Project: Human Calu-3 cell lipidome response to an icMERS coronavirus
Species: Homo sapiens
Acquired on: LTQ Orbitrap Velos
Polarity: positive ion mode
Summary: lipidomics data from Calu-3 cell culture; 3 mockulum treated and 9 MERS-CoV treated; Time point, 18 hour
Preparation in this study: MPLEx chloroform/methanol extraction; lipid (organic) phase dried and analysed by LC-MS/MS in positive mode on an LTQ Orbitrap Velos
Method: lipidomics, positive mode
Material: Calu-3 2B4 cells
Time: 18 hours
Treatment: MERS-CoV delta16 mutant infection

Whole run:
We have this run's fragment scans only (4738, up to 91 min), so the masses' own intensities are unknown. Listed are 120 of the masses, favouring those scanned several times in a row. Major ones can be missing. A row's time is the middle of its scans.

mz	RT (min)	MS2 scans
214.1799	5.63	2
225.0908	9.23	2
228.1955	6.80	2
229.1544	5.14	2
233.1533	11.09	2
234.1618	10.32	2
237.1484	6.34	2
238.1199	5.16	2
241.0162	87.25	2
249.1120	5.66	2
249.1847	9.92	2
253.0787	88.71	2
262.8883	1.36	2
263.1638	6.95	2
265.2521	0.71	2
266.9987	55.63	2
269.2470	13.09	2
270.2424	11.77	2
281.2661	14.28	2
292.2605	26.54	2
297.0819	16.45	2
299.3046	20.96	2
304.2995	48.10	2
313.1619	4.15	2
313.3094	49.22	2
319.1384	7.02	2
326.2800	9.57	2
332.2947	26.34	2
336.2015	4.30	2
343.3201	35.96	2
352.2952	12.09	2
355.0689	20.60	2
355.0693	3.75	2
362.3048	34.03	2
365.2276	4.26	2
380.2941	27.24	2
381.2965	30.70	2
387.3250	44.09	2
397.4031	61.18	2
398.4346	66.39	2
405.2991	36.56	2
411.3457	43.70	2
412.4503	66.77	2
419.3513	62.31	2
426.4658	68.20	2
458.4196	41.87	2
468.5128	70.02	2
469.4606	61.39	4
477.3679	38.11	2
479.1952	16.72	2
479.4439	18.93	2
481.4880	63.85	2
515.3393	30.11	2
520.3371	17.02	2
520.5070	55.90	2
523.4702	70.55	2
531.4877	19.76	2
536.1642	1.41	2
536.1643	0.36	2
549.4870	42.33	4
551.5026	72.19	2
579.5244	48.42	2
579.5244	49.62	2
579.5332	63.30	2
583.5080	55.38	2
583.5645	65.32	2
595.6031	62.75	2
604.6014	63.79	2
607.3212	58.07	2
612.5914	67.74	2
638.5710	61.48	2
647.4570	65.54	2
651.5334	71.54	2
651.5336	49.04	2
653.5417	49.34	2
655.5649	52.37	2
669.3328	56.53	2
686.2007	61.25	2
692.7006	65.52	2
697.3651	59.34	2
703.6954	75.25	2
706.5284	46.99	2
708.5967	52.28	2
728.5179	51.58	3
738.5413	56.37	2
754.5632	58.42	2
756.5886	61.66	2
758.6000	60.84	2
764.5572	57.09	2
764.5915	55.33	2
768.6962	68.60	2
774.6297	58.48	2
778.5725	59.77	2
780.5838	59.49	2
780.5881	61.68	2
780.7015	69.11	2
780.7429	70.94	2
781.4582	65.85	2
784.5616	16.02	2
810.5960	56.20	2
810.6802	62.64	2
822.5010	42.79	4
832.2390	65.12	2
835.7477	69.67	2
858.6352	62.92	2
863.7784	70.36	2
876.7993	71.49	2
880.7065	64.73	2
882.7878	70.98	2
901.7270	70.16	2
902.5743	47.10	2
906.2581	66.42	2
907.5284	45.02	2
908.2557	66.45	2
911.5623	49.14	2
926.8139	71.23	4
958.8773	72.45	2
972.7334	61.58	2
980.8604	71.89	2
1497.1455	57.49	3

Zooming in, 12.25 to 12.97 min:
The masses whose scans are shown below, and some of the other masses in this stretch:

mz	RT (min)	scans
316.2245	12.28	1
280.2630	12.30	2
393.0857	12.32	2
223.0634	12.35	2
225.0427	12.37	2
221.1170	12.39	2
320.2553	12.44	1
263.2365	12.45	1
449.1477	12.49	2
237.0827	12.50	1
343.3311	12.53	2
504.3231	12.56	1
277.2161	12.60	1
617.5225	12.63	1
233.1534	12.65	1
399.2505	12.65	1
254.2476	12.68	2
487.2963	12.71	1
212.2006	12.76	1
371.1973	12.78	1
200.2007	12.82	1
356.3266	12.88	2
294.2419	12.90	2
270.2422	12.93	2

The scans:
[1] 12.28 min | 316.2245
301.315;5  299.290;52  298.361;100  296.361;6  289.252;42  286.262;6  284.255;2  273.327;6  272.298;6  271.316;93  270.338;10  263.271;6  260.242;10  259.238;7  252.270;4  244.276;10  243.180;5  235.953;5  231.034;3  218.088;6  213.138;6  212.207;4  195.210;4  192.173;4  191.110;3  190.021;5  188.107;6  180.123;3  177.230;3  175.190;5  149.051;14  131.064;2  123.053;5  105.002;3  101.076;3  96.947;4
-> Ion formula probably C18H31NNaO2+. Another ion of the same compound would help confirm this. Much of the strong signal is not assigned to this ion.

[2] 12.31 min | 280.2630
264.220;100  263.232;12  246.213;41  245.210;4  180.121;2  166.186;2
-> Composition C18H34NO+; not identified further. A better scan would help confirm this. Much of the strong signal is not assigned to this ion.

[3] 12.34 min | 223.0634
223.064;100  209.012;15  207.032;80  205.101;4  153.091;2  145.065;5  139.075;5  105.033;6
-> Likely siloxane background ion.

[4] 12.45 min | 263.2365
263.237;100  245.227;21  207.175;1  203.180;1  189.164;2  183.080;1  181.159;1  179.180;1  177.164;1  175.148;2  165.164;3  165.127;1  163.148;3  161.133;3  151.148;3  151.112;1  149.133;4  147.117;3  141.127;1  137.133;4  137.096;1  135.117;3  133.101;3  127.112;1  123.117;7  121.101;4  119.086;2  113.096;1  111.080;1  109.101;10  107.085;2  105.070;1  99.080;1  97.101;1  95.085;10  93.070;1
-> Probably FA 18:2, C18H32O2, as [M+H-H2O]+.
Peak formulas, by exact mass:
  m/z 93.070 C7H9+
  m/z 95.085 C7H11+
  m/z 97.101 C7H13+
  m/z 99.080 C6H11O+
  m/z 105.070 C8H9+
  m/z 107.085 C8H11+
  m/z 109.101 C8H13+
  m/z 113.096 C7H13O+
  m/z 119.086 C9H11+
  m/z 121.101 C9H13+
  m/z 123.117 C9H15+
  m/z 127.112 C8H15O+
  m/z 133.101 C10H13+
  m/z 135.117 C10H15+
  m/z 137.133 C10H17+
  m/z 141.127 C9H17O+
  m/z 147.117 C11H15+
  m/z 149.133 C11H17+
  m/z 151.148 C11H19+
  m/z 161.133 C12H17+
  m/z 163.148 C12H19+
  m/z 165.164 C12H21+
  m/z 175.148 C13H19+
  m/z 177.164 C13H21+
  m/z 179.180 C13H23+
  m/z 189.164 C14H21+
  m/z 207.175 C14H23O+
  m/z 245.227 C18H29+
  m/z 263.237 precursor

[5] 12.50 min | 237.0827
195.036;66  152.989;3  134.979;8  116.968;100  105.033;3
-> Likely inorganic or metal-containing ion.

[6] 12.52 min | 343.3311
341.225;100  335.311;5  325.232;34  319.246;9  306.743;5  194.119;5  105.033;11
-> Ion formula probably C20H43N2O2+. A better scan would help confirm this.

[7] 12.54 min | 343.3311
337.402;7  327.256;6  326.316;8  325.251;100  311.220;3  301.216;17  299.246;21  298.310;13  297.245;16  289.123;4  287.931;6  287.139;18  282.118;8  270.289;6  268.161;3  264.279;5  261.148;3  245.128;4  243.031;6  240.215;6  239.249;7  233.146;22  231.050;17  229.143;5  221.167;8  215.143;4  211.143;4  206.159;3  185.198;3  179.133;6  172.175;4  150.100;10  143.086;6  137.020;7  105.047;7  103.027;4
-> Ion formula probably C20H43N2O2+. A better scan would help confirm this. Much of the strong signal is not assigned to this ion.

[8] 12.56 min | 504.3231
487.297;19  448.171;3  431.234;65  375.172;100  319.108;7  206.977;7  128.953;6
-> Ion formula probably C29H47NO4P+.
Ranked candidates for C29H43O4P [M+NH4]+:
  CC(C)(C)c1cc2c(c(C(C)(C)C)c1)OP(=O)(O)Oc1c(cc(C(C)(C)C)cc1C(C)(C)C)C2: 0.47
  other: 0.53
Peak formulas, by exact mass:
  m/z 319.108 C17H20O4P+
  m/z 375.172 C21H28O4P+
  m/z 431.234 C25H36O4P+
  m/z 487.297 C29H44O4P+

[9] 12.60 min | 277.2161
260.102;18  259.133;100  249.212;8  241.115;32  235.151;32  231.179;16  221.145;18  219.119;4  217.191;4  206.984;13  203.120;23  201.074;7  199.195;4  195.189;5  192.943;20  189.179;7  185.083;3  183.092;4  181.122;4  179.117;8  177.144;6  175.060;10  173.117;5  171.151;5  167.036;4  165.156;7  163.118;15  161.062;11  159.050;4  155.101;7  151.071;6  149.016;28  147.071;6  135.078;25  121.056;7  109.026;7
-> Composition C18H29O2+; not identified further. A better scan would help confirm this. Much of the strong signal is not assigned to this ion.

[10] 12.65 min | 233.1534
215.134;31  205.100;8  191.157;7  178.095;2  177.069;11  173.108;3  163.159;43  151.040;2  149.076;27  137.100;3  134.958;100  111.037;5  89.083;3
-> Ion formula probably C15H21O2+. A better scan would help confirm this. Much of the strong signal is not assigned to this ion.

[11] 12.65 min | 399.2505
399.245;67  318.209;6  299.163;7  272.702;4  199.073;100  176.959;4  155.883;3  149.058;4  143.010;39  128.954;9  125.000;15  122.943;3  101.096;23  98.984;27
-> [M+H]+ of C18H39O7P, probably Tri(butoxyethyl)phosphate, CCCCOCCOP(=O)(OCCOCCCC)OCCOCCCC. Likely class: Organic phosphoric acids and derivatives.
Ranked candidates for C18H39O7P [M+H]+:
  Tri(butoxyethyl)phosphate, CCCCOCCOP(=O)(OCCOCCCC)OCCOCCCC: 0.88
  other: 0.12
Peak formulas, by exact mass:
  m/z 98.984 H4O4P+
  m/z 101.096 C6H13O+ (*CCOCCCC)
  m/z 125.000 C2H6O4P+
  m/z 143.010 C2H8O5P+
  m/z 199.073 C6H16O5P+

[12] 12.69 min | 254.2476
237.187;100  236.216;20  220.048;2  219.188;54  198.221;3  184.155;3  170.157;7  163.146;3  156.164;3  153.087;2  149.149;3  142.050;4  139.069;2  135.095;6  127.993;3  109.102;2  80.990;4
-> Composition C16H32NO+; not identified further. A better scan would help confirm this. Much of the strong signal is not assigned to this ion.

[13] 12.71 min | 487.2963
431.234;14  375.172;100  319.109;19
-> Tentatively CC(C)(C)c1cc2c(c(C(C)(C)C)c1)OP(=O)(O)Oc1c(cc(C(C)(C)C)cc1C(C)(C)C)C2 (C29H43O4P, [M+H]+). Likely class: Organic phosphoric acids and derivatives.
Ranked candidates for C29H43O4P [M+H]+:
  CC(C)(C)c1cc2c(c(C(C)(C)C)c1)OP(=O)(O)Oc1c(cc(C(C)(C)C)cc1C(C)(C)C)C2: 0.53
  CC(C)(C)c1ccc2c(C(C)(C)C)c1Cc1c(C(C)(C)C)ccc(c1C(C)(C)C)OP(=O)(O)O2: 0.04
  COP1(=O)Oc2c(cc(C(C)(C)C)cc2C(C)(C)C)-c2cc(C(C)(C)C)cc(C(C)(C)C)c2O1: 0.04
  CC(C)(C)c1cc2c(c(C(C)(C)C)c1)Cc1c(cc(C(C)(C)C)cc1C(C)(C)C)OP(=O)(O)O2: 0.04
  other: 0.35
Peak formulas, by exact mass:
  m/z 319.109 C17H20O4P+
  m/z 375.172 C21H28O4P+
  m/z 431.234 C25H36O4P+

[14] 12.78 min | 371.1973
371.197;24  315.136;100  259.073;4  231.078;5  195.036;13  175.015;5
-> Tentative formulas, best first: C19H32O5P+, score 0.35. Neutral losses: C4H8 to 315.136.

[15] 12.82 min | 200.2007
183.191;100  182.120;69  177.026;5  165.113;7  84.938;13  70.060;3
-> Composition C12H26NO+; not identified further. Much of the strong signal is not assigned to this ion.

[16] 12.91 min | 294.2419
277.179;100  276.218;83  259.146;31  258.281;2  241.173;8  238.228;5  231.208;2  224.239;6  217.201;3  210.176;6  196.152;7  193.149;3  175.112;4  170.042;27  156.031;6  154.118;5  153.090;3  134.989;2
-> Ion formula probably C18H32NO2+. Much of the strong signal is not assigned to this ion.

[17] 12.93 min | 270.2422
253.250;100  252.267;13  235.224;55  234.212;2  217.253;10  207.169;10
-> Composition C16H32NO2+; not identified further. Much of the strong signal is not assigned to this ion.

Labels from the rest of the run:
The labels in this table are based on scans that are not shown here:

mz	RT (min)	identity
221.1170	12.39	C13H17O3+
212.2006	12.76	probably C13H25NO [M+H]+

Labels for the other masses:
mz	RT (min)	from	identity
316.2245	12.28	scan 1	tentatively C18H31NNaO2+ (the spectrum may be mixed)
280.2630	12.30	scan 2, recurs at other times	probably C18H34NO+ (the spectrum may be mixed) (perhaps background, or a peak's tail)
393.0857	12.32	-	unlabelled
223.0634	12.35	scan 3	probably a siloxane background ion
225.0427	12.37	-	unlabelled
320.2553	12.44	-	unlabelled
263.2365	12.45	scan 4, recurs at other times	likely FA 18:2, C18H32O2 [M+H-H2O]+ (perhaps background, or a peak's tail)
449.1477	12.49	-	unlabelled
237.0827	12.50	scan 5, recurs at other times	probably an inorganic or metal-containing ion (perhaps background, or a peak's tail)
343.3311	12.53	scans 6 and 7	tentatively C20H43N2O2+
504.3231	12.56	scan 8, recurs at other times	tentatively C29H47NO4P+ (perhaps background, or a peak's tail)
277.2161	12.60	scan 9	probably C18H29O2+ (the spectrum may be mixed)
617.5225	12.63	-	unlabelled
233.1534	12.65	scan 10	tentatively C15H21O2+ (the spectrum may be mixed)
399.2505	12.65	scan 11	likely Tri(butoxyethyl)phosphate, C18H39O7P [M+H]+, usually a lab contaminant
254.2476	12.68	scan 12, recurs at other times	probably C16H32NO+ (the spectrum may be mixed) (perhaps background, or a peak's tail)
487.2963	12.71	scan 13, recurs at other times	tentatively CC(C)(C)c1cc2c(c(C(C)(C)C)c1)OP(=O)(O)Oc1c(cc(C(C)(C)C)cc1C(C)(C)C)C2, C29H43O4P [M+H]+, usually a lab contaminant (perhaps background, or a peak's tail)
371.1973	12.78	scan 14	unlabelled
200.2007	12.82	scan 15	probably C12H26NO+ (the spectrum may be mixed)
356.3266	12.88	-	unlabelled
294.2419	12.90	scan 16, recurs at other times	tentatively C18H32NO2+ (the spectrum may be mixed) (perhaps background, or a peak's tail)
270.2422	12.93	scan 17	probably C16H32NO2+ (the spectrum may be mixed)